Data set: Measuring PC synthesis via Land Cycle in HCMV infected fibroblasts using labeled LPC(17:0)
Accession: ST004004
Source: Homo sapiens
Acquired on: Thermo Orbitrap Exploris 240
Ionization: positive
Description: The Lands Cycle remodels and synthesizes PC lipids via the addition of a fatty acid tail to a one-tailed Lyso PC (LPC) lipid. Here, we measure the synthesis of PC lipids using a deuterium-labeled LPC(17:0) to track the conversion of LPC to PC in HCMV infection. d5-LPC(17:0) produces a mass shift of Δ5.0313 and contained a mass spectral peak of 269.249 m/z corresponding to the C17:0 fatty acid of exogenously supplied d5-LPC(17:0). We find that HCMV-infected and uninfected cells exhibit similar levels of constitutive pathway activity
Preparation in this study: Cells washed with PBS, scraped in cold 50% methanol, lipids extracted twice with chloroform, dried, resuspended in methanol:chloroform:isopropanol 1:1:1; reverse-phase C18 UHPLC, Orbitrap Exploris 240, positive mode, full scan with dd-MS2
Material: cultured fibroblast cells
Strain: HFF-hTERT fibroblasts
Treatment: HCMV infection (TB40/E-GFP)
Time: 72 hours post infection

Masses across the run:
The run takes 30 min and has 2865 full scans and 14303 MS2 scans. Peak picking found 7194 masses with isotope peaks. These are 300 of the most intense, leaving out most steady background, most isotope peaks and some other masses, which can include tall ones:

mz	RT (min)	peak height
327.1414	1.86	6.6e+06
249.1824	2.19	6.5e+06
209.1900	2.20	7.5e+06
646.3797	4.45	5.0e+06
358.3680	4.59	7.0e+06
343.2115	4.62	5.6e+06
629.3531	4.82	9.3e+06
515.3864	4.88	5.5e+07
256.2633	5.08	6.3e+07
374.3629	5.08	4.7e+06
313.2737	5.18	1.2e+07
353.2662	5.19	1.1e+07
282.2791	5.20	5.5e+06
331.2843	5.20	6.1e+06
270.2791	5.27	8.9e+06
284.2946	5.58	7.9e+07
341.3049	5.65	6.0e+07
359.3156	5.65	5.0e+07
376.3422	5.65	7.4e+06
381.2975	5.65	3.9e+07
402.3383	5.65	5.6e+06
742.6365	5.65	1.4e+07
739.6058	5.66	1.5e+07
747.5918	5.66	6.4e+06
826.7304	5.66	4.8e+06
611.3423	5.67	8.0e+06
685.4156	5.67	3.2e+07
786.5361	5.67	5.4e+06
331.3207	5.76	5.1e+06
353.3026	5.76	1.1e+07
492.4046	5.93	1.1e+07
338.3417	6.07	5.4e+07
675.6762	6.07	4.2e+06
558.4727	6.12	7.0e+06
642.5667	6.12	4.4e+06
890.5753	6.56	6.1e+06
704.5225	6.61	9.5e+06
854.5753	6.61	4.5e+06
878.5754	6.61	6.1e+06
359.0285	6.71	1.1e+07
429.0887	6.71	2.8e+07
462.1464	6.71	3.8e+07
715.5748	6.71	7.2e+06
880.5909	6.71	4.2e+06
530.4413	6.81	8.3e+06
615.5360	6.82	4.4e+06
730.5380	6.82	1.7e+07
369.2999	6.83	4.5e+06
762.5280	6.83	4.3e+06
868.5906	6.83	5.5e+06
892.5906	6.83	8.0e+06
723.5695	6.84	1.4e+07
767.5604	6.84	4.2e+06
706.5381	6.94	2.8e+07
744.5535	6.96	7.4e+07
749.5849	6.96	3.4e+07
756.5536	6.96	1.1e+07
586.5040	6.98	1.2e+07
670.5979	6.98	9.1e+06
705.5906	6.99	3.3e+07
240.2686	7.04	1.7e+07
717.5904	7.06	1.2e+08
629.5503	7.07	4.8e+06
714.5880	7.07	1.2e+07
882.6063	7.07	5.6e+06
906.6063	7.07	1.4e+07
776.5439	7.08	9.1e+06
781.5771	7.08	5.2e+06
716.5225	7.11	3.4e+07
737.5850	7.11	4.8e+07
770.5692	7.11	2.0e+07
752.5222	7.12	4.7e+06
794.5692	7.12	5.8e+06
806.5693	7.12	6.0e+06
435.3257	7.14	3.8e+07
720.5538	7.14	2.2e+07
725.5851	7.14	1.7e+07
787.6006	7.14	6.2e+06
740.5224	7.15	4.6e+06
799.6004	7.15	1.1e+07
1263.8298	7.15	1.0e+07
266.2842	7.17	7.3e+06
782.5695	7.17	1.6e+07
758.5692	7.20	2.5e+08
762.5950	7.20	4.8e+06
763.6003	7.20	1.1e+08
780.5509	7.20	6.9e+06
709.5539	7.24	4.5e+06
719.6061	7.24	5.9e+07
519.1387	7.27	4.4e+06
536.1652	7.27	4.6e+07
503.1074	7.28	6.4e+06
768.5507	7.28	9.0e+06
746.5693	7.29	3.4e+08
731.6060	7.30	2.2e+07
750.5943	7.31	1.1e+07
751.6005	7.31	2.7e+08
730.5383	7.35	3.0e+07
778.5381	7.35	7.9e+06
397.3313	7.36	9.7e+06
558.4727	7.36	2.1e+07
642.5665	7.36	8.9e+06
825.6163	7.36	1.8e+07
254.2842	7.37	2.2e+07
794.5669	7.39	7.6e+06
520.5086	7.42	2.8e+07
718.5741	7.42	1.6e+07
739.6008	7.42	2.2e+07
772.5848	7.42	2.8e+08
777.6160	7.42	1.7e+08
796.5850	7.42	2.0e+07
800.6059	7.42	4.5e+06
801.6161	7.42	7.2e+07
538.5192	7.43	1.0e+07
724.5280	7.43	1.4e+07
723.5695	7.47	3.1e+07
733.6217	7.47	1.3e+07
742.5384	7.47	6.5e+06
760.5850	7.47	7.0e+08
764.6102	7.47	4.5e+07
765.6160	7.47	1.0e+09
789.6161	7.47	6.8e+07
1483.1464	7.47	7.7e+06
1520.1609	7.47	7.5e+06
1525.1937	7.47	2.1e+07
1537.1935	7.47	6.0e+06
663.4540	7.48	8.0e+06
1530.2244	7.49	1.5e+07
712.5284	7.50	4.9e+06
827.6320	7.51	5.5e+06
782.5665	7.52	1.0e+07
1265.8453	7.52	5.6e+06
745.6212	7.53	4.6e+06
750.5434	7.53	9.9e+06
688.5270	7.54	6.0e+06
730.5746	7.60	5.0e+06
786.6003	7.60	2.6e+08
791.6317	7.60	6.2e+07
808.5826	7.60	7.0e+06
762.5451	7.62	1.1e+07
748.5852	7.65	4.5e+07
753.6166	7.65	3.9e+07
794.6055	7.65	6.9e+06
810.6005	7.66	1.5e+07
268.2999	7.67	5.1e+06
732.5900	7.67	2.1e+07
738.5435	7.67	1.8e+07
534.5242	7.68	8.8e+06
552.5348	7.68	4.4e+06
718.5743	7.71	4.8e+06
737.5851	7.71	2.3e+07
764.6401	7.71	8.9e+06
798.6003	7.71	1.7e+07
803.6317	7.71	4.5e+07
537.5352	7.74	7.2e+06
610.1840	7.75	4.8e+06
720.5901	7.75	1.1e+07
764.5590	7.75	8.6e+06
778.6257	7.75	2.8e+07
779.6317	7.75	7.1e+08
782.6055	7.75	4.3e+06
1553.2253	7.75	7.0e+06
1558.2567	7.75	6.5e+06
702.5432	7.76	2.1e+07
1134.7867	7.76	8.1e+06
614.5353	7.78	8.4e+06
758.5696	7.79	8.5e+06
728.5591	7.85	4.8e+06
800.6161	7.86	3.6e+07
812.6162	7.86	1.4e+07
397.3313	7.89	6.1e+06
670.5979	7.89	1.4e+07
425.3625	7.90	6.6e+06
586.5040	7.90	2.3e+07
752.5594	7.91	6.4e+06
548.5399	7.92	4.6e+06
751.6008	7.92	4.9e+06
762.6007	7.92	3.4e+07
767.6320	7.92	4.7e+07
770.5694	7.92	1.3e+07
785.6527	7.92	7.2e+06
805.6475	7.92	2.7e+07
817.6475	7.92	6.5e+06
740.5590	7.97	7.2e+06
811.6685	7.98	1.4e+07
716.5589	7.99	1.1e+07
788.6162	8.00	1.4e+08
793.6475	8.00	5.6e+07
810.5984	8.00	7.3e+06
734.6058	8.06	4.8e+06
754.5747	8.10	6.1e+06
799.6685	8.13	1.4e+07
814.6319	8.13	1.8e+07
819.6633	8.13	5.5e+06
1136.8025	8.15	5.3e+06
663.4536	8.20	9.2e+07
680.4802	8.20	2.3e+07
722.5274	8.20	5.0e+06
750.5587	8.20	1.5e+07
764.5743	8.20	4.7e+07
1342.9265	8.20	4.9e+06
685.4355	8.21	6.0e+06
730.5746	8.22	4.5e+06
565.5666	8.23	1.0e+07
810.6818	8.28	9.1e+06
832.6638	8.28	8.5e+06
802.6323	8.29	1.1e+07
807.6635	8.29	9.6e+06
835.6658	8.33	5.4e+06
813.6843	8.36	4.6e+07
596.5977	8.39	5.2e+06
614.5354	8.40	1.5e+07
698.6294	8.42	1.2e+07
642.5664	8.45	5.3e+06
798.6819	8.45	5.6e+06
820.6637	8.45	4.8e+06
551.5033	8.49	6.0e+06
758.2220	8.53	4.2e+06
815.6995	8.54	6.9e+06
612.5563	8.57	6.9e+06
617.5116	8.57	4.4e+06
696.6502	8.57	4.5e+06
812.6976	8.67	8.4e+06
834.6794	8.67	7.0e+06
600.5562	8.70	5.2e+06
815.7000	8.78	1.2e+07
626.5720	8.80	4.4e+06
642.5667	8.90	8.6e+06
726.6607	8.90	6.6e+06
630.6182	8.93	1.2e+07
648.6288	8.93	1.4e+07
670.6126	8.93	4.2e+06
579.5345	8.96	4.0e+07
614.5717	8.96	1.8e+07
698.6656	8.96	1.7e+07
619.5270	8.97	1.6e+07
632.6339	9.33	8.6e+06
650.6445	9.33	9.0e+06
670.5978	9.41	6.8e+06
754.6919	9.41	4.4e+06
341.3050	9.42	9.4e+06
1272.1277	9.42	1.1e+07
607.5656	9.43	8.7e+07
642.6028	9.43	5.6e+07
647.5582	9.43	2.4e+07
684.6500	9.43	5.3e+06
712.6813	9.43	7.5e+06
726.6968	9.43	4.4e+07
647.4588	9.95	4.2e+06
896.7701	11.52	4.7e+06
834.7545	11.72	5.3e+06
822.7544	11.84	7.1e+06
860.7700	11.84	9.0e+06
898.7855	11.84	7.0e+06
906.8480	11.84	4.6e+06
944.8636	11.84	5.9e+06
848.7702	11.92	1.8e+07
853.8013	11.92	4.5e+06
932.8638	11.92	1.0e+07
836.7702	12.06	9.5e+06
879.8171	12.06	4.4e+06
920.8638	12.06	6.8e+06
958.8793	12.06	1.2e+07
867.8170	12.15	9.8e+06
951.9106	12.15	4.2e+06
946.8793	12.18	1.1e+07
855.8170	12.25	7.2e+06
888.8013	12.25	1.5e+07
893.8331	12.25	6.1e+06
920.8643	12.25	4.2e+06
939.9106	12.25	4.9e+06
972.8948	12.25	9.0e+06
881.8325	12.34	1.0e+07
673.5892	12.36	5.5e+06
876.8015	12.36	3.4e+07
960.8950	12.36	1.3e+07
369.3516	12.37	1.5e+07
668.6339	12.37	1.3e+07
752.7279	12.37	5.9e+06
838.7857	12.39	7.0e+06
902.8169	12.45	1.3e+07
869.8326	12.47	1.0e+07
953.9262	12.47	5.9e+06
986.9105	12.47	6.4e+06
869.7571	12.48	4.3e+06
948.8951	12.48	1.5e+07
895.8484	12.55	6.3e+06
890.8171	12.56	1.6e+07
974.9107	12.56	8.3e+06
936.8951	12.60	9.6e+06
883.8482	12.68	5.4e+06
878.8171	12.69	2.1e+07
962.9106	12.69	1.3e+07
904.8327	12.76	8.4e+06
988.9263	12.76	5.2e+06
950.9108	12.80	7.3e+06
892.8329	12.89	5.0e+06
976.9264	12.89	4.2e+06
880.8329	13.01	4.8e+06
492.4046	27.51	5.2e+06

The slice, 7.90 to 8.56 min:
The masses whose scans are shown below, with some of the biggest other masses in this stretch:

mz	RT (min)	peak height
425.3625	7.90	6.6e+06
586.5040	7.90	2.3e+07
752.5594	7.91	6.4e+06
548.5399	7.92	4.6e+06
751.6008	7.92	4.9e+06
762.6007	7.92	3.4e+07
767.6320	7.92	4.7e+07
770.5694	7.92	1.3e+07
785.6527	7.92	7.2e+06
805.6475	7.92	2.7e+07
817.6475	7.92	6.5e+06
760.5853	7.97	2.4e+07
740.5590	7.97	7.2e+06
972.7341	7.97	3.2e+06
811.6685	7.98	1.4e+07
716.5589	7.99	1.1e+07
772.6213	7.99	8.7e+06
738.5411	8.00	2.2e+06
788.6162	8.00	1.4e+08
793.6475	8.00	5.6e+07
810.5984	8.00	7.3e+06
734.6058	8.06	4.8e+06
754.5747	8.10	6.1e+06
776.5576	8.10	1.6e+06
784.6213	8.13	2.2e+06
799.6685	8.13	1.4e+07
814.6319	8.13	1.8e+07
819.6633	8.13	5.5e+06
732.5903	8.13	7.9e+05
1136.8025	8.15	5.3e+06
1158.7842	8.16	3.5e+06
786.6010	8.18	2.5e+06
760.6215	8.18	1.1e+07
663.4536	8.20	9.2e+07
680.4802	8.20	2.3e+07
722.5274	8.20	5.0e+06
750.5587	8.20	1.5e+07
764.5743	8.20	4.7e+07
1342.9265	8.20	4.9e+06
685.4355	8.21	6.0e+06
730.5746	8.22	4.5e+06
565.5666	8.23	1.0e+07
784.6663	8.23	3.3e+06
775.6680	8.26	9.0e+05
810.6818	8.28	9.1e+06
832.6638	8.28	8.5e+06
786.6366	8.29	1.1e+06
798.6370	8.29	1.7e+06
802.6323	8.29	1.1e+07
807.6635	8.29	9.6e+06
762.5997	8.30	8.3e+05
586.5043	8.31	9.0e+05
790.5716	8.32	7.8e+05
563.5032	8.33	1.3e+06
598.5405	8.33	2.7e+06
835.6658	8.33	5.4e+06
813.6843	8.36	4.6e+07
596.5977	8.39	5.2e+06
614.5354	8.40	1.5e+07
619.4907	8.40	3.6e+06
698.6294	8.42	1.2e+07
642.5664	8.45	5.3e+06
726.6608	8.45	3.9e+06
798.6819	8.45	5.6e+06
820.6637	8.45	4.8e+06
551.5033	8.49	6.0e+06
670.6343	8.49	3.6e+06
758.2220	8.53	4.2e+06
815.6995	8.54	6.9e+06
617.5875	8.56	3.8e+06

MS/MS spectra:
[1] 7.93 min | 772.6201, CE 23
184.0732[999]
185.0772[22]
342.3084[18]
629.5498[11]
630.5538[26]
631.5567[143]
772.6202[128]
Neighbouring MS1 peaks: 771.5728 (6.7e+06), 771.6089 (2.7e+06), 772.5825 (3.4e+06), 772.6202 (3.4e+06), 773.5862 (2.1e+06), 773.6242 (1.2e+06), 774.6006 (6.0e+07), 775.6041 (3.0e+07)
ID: Lipid PC O-36:2 (C44H86NO7P, [M+H]+); chains and positions are not fixed. (p = 0.97).
Annotated peaks:
- 184.0732 C5H15NO4P+
- 772.6202 precursor

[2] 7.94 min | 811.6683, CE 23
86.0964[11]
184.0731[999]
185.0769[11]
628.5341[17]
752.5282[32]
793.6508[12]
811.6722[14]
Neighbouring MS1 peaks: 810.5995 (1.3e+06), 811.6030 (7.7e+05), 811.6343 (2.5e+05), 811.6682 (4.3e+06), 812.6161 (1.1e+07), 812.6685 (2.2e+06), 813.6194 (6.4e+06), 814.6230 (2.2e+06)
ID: sphingomyelin; SM 42:3;O2; C47H91N2O6P; [M+H]+.
Annotated peaks:
- 184.0731 C5H15NO4P+
- 811.6722 precursor

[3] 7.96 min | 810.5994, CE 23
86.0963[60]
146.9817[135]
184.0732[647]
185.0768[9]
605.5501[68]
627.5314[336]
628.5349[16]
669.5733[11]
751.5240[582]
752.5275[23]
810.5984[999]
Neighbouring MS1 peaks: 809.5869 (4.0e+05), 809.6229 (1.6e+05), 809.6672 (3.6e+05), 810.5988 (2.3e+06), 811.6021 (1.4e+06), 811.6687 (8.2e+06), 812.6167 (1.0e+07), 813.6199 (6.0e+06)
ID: Ion formula C44H86NNaO8P+; adduct and structure open. (p = 0.95). Class: Glycerophospholipids.
Annotated peaks:
- 86.0963 C5H12N+
- 146.9817 C2H5NaO4P+
- 605.5501 C39H73O4+
- 627.5314 C39H72NaO4+ loss of C5H14NO4P
- 751.5240 C41H77NaO8P+ loss of C3H9N
- 810.5984 precursor

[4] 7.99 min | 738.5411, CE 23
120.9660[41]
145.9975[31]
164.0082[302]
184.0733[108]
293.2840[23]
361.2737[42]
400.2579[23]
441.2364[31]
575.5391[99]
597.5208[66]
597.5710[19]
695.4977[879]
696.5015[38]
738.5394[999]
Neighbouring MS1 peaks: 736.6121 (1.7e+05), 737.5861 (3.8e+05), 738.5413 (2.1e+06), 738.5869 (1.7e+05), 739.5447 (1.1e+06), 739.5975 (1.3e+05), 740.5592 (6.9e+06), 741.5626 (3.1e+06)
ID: Ion formula C40H78NNaO7P+; adduct and structure open. (p = 0.90). Class: Glycerophospholipids.
Annotated peaks:
- 164.0082 C2H8NNaO4P+
- 361.2737 C23H37O3+
- 575.5391 C38H71O3+ loss of C2H7NNaO4P
- 597.5208 C38H70NaO3+ loss of C2H8NO4P
- 695.4977 C38H73NaO7P+ loss of C2H5N
- 738.5394 precursor

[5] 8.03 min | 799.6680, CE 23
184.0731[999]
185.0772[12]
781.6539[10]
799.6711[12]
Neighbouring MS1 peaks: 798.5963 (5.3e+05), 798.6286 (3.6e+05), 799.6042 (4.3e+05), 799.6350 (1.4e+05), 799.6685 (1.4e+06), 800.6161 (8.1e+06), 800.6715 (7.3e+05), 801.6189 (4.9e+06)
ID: C46H92N2O6P+; most likely C46H91N2O6P as [M+H]+. No structure assigned. (p = 0.91). Class: Sphingolipids.
Annotated peaks:
- 184.0731 C5H15NO4P+
- 799.6711 precursor

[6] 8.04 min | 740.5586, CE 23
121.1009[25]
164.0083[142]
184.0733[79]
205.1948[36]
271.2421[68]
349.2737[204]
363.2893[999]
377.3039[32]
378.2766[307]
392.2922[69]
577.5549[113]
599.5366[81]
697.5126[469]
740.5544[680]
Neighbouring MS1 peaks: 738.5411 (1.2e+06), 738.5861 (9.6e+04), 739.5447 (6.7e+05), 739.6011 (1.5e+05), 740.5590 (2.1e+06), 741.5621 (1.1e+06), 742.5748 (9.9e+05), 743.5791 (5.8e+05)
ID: Ion formula C42H79NO7P+; adduct and structure open. (p = 0.99). Class: Glycerophospholipids.
Annotated peaks:
- 184.0733 C5H15NO4P+
- 271.2421 C20H31+
- 349.2737 C22H37O3+
- 363.2893 C23H39O3+
- 378.2766 C19H41NO4P+
- 392.2922 C20H43NO4P+
- 577.5549 C38H73O3+ loss of C4H6NO4P
- 740.5544 precursor

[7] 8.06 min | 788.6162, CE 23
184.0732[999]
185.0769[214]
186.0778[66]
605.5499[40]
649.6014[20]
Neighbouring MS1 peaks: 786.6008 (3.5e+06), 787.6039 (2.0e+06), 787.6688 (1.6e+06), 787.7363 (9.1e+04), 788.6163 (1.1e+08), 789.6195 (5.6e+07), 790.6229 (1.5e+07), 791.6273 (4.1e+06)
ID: PC 36:1, C44H86NO8P, [M+H]+; phosphatidylcholine by its class-specific fragments.
Annotated peaks:
- 184.0732 C5H15NO4P+
- 605.5499 C39H73O4+ loss of C5H14NO4P

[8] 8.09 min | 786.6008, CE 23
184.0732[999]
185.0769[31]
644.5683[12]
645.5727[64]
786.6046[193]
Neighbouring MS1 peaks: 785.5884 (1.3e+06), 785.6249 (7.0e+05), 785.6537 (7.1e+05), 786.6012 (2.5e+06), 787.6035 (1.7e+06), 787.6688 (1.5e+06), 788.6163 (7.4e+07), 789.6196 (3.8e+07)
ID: Ion formula C44H85NO8P+; adduct and structure open. (p = 0.96). Class: Glycerophospholipids.
Annotated peaks:
- 184.0732 C5H15NO4P+
- 786.6046 precursor

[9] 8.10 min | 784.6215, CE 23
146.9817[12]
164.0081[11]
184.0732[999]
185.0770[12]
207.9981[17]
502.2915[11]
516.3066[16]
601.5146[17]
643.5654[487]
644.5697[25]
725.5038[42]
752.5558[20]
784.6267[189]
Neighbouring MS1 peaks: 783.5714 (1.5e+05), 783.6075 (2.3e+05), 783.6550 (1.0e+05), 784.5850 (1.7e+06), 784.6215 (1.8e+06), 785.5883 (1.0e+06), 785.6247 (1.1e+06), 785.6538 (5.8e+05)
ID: Ion formula C45H87NO7P+; adduct and structure open. (p = 0.98). Class: Glycerophospholipids.
Annotated peaks:
- 184.0732 C5H15NO4P+
- 643.5654 C42H75O4+
- 784.6267 precursor

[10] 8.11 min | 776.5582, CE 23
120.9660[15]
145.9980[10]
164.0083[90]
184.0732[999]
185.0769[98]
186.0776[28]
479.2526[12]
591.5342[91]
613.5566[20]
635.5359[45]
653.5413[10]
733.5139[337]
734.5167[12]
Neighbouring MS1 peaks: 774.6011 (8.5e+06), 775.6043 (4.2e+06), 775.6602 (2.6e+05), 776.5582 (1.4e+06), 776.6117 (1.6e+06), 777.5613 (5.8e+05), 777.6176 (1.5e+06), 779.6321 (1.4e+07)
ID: Ion formula C43H80NNaO7P+; adduct and structure open. (p = 0.93). Class: Glycerophospholipids. This ion alone may not settle the call.
Annotated peaks:
- 164.0083 C2H8NNaO4P+
- 591.5342 C38H71O4+ loss of C5H9NNaO3P
- 635.5359 C41H72NaO3+ loss of C2H8NO4P
- 733.5139 C41H75NaO7P+ loss of C2H5N

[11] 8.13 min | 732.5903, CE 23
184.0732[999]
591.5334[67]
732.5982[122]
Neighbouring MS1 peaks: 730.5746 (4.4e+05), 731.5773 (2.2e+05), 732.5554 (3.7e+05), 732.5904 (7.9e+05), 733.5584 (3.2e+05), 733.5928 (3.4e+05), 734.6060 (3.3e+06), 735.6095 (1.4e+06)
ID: Lipid PC O-33:1 (C41H82NO7P, [M+H]+); chains and positions are not fixed. (p = 0.99).
Annotated peaks:
- 184.0732 C5H15NO4P+
- 591.5334 C38H71O4+
- 732.5982 precursor

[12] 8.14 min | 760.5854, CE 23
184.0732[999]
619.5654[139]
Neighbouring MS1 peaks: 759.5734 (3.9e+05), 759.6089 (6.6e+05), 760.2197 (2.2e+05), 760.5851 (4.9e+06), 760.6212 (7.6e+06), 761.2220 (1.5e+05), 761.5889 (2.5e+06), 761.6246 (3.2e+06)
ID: Ion formula C42H83NO8P+; adduct and structure open. (p = 0.99).
Annotated peaks:
- 184.0732 C5H15NO4P+
- 619.5654 C40H75O4+ loss of C2H8NO4P

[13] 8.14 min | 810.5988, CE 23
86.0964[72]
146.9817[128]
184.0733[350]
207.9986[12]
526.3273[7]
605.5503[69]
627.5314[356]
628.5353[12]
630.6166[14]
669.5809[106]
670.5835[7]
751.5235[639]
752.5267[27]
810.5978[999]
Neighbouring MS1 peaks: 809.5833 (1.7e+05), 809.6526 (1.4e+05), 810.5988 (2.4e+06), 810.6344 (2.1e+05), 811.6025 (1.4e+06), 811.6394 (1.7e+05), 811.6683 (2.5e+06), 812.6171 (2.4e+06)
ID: Appears at about the same time as scan 7, and together they fit one molecule, C44H86NO8P, as [M+H]+ there and [M+Na]+ here. That would make the ion C44H86NNaO8P+.
Annotated peaks:
- 86.0964 C5H12N+
- 146.9817 C2H5NaO4P+
- 605.5503 C39H73O4+
- 627.5314 C39H72NaO4+ loss of C5H14NO4P
- 751.5235 C41H77NaO8P+ loss of C3H9N
- 810.5978 precursor

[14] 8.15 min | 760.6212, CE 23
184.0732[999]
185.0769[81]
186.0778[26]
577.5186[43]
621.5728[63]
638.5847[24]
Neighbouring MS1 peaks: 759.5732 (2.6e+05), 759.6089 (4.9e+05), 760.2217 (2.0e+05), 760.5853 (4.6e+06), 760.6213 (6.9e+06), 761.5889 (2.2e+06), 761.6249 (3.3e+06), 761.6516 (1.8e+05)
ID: ether phosphatidylcholine; PC O-35:1; C43H86NO7P; [M+H]+.
Annotated peaks:
- 184.0732 C5H15NO4P+
- 577.5186 C37H69O4+

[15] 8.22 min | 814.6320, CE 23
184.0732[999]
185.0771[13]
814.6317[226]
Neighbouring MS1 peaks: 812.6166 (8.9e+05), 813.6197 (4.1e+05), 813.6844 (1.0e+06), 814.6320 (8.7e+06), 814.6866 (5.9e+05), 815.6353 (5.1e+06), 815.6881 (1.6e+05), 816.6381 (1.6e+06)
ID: C46H89NO8P+; most likely C46H88NO8P as [M+H]+. No structure assigned. (p = 0.99).
Annotated peaks:
- 184.0732 C5H15NO4P+
- 814.6317 precursor

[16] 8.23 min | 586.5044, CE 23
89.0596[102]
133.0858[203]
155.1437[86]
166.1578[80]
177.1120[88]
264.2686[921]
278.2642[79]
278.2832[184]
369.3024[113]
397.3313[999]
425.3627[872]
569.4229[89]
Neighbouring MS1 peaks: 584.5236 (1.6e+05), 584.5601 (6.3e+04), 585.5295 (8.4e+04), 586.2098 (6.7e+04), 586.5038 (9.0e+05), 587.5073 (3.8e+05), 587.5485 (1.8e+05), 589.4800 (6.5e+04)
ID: Ion formula C34H68NO6+; adduct and structure open. (p = 1.00).
Annotated peaks:
- 155.1437 C10H19O+
- 264.2686 C18H34N+
- 278.2832 C19H36N+
- 397.3313 C24H45O4+ loss of C10H23NO2
- 425.3627 C26H49O4+ loss of C8H19NO2

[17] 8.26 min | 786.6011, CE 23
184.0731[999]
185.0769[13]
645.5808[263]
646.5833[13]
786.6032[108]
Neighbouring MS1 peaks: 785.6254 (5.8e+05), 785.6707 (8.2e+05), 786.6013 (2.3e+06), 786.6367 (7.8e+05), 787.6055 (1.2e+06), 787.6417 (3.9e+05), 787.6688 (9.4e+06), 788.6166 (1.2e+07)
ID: Ion formula C44H85NO8P+; adduct and structure open. (p = 0.96).
Annotated peaks:
- 184.0731 C5H15NO4P+
- 645.5808 C42H77O4+ loss of C2H8NO4P
- 786.6032 precursor

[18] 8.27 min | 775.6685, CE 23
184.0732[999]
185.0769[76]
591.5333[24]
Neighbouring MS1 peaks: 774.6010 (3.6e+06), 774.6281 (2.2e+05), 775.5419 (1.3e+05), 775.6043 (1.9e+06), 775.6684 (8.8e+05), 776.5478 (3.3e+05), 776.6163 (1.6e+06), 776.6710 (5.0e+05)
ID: C44H92N2O6P+; most likely C44H91N2O6P as [M+H]+. No structure assigned. (p = 0.97).
Annotated peaks:
- 184.0732 C5H15NO4P+

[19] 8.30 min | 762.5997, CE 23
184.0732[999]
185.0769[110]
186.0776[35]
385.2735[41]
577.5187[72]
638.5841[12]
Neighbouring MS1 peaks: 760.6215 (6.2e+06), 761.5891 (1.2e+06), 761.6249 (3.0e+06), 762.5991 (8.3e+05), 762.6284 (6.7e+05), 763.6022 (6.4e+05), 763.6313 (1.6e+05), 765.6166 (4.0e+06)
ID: PC 34:0, C42H84NO8P, [M+H]+; phosphatidylcholine by its class-specific fragments.
Annotated peaks:
- 184.0732 C5H15NO4P+
- 385.2735 C25H37O3+
- 577.5187 C37H69O4+

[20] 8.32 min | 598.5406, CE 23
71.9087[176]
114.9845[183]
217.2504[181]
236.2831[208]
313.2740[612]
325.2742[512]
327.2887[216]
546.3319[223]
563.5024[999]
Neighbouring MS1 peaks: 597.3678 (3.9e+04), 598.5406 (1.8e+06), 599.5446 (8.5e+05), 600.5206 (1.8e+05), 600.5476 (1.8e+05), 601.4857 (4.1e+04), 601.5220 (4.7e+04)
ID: Lipid: DG 33:1 (C36H68O5, [M+NH4]+).
Annotated peaks:
- 313.2740 C19H37O3+
- 325.2742 C20H37O3+
- 327.2887 C20H39O3+
- 563.5024 C36H67O4+ loss of H2O + NH3

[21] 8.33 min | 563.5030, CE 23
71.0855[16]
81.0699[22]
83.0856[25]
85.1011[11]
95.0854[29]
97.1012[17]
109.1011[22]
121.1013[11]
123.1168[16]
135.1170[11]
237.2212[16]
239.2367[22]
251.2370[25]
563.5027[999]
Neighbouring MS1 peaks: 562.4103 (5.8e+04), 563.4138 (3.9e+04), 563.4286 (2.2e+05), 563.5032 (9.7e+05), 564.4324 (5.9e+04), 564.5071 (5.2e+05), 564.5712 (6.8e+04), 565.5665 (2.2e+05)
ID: Elutes with scan 20, which has this ion among its fragments, so it may be a piece broken off in the ion source. Going by this scan only: Ion formula C36H67O4+; adduct and structure open. (p = 1.00). Class: Glycerolipids.
Annotated peaks:
- 71.0855 C5H11+
- 81.0699 C6H9+
- 83.0856 C6H11+
- 85.1011 C6H13+
- 95.0854 C7H11+
- 97.1012 C7H13+
- 109.1011 C8H13+
- 121.1013 C9H13+
- 123.1168 C9H15+
- 135.1170 C10H15+
- 237.2212 C16H29O+
- 239.2367 C16H31O+
- 251.2370 C17H31O+
- 563.5027 precursor

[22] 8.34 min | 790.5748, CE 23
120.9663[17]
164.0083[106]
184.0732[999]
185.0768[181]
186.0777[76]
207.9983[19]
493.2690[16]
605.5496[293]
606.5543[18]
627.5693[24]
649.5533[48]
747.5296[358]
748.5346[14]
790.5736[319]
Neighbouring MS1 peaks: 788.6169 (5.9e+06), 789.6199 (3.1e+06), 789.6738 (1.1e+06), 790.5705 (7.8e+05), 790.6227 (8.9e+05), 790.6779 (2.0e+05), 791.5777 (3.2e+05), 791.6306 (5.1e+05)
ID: Probably PC O-38:7, C46H80NO7P, as [M+H]+. (p = 0.77) The spectrum may be mixed.
Annotated peaks:
- 184.0732 C5H15NO4P+
- 605.5496 C39H73O4+ loss of C7H8NO3P
- 790.5736 precursor

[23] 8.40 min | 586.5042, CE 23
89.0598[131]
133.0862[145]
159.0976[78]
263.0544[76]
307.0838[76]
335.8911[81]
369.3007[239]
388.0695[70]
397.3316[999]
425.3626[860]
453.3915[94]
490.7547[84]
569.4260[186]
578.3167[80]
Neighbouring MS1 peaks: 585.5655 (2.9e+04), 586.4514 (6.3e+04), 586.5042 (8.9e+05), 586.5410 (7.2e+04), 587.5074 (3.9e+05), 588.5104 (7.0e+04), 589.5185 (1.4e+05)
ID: Best ion formula, uncertain: C34H68NO6+.
Annotated peaks:
- 369.3007 C22H41O4+
- 397.3316 C24H45O4+ loss of C10H23NO2
- 425.3626 C26H49O4+ loss of C8H19NO2

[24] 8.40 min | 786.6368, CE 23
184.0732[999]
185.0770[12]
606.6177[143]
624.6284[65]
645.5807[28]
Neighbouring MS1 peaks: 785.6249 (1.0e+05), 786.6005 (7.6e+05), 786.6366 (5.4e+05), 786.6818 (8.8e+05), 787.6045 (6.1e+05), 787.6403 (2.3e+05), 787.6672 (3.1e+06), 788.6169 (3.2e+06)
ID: Best ion formula, uncertain: C45H89NO7P+. The spectrum may be mixed.
Annotated peaks:
- 184.0732 C5H15NO4P+
- 606.6177 C40H80NO2+ loss of C5H9O5P
- 624.6284 C40H82NO3+ loss of C5H7O4P

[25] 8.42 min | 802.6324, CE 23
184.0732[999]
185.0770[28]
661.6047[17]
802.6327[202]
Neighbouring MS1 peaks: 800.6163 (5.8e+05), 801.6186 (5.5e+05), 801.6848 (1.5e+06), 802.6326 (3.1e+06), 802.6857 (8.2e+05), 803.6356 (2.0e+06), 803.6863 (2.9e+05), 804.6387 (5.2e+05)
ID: C45H89NO8P+; most likely C45H88NO8P as [M+H]+. No structure assigned. (p = 0.91). Class: Glycerophospholipids.
Annotated peaks:
- 184.0732 C5H15NO4P+
- 802.6327 precursor

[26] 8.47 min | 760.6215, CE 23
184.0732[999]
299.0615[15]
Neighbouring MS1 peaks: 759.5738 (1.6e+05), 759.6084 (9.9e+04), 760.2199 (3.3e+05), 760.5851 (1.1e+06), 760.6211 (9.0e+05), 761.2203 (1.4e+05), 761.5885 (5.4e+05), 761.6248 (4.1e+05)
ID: Lipid PC O-35:1 (C43H86NO7P, [M+H]+); chains and positions are not fixed. (p = 0.91).
Annotated peaks:
- 184.0732 C5H15NO4P+

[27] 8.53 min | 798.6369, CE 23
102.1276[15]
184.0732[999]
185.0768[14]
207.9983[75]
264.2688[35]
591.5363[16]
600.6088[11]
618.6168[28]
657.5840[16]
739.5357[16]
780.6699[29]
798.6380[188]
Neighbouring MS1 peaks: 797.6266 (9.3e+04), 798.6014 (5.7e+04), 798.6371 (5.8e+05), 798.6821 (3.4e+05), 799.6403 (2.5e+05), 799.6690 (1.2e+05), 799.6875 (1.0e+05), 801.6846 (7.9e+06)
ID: Lipid: PC O-38:3 (C46H88NO7P, [M+H]+).
Annotated peaks:
- 184.0732 C5H15NO4P+
- 798.6380 precursor

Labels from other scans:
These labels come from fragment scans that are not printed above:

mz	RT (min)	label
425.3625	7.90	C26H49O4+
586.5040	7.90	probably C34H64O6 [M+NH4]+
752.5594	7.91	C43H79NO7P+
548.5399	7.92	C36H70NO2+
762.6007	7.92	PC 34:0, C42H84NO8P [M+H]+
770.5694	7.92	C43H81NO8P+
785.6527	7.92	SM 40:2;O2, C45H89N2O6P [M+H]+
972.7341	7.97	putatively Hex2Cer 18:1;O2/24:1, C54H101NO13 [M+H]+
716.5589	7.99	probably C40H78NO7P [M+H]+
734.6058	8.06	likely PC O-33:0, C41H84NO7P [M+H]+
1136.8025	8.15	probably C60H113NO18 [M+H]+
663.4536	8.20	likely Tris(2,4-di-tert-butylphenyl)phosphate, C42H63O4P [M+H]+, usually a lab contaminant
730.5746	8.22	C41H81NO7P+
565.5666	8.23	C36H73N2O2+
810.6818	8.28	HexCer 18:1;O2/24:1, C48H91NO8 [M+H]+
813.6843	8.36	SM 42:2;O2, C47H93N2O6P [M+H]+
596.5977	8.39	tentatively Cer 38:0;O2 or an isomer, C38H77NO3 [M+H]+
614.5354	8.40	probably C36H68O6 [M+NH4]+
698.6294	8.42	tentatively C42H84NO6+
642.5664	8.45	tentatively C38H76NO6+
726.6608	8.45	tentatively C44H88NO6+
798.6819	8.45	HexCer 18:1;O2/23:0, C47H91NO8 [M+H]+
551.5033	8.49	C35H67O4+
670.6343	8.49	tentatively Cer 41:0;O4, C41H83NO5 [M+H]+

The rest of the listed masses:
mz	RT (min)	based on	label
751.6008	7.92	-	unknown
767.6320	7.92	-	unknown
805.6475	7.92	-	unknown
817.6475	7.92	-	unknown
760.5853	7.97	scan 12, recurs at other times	C42H83NO8P+ (perhaps background, or a peak's tail)
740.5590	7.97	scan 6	C42H79NO7P+
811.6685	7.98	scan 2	SM 42:3;O2, C47H91N2O6P [M+H]+
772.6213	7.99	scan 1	PC O-36:2, C44H86NO7P [M+H]+
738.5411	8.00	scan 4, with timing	probably [M+Na]+ of the molecule that gives 716.5589 (C40H78NO7P)
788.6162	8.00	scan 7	PC 36:1, C44H86NO8P [M+H]+
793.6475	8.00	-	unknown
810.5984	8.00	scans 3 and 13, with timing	probably [M+Na]+ of the molecule that gives 788.6162 (PC 36:1)
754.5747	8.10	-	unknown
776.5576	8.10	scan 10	probably C43H80NNaO7P+
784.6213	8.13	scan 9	C45H87NO7P+
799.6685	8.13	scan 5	probably C46H91N2O6P [M+H]+
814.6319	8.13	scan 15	probably C46H88NO8P [M+H]+
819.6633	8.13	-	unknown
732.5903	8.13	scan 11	PC O-33:1, C41H82NO7P [M+H]+
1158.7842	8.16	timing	probably [M+Na]+ of the molecule that gives 1136.8025 (C60H113NO18)
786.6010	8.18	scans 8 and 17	C44H85NO8P+
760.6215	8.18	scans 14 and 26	PC O-35:1, C43H86NO7P [M+H]+
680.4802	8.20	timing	probably [M+NH4]+ of the molecule that gives 663.4536 (likely Tris(2,4-di-tert-butylphenyl)phosphate), usually a lab contaminant
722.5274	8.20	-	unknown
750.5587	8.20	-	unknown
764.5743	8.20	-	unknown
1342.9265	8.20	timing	probably [2M+NH4]+ of the molecule that gives 663.4536 (likely Tris(2,4-di-tert-butylphenyl)phosphate), usually a lab contaminant
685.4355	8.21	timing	probably [M+Na]+ of the molecule that gives 663.4536 (likely Tris(2,4-di-tert-butylphenyl)phosphate), usually a lab contaminant
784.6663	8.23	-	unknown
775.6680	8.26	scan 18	probably C44H91N2O6P [M+H]+
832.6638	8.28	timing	probably [M+Na]+ of the molecule that gives 810.6818 (HexCer 18:1;O2/24:1)
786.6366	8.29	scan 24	tentatively C45H89NO7P+ (the spectrum may be mixed)
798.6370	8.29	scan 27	PC O-38:3, C46H88NO7P [M+H]+
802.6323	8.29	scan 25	probably C45H88NO8P [M+H]+
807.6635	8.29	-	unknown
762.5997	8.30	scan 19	PC 34:0, C42H84NO8P [M+H]+
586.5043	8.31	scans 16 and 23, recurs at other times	C34H68NO6+ (perhaps background, or a peak's tail)
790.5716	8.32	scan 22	likely PC O-38:7, C46H80NO7P [M+H]+ (the spectrum may be mixed)
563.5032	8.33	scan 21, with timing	C36H67O4+, probably an in-source fragment of the molecule that gives 598.5405 (DG 33:1)
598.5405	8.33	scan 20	DG 33:1, C36H68O5 [M+NH4]+
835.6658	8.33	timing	probably [M+Na]+ of the molecule that gives 813.6843 (SM 42:2;O2)
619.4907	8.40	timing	probably [M+Na]+ of the molecule that gives 614.5354 (C36H68O6)
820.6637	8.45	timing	probably [M+Na]+ of the molecule that gives 798.6819 (HexCer 18:1;O2/23:0)
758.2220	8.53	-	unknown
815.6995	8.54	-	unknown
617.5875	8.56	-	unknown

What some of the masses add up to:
- At 7.99 min, 2 masses probably come from one molecule, C40H78NO7P: 716.5589 [M+H]+ and 738.5411 [M+Na]+.
- At 8.00 min, 2 masses probably come from one molecule, PC 36:1 (C44H86NO8P): 788.6162 [M+H]+ and 810.5984 [M+Na]+.
- At 8.15 min, 2 masses probably come from one molecule, C60H113NO18: 1136.8025 [M+H]+ and 1158.7842 [M+Na]+.
- At 8.20 min, 4 masses probably come from one molecule, likely Tris(2,4-di-tert-butylphenyl)phosphate (C42H63O4P), usually a lab contaminant: 663.4536 [M+H]+, 685.4355 [M+Na]+, 680.4802 [M+NH4]+ and 1342.9265 [2M+NH4]+.
- At 8.28 min, 2 masses probably come from one molecule, HexCer 18:1;O2/24:1 (C48H91NO8): 810.6818 [M+H]+ and 832.6638 [M+Na]+.
- At 8.33 min, 2 masses probably come from one molecule, DG 33:1 (C36H68O5): 598.5405 [M+NH4]+ and 563.5032 fragment.
- At 8.36 min, 2 masses probably come from one molecule, SM 42:2;O2 (C47H93N2O6P): 813.6843 [M+H]+ and 835.6658 [M+Na]+.
- At 8.40 min, 2 masses probably come from one molecule, C36H68O6: 614.5354 [M+NH4]+ and 619.4907 [M+Na]+.
- At 8.45 min, 2 masses probably come from one molecule, HexCer 18:1;O2/23:0 (C47H91NO8): 798.6819 [M+H]+ and 820.6637 [M+Na]+.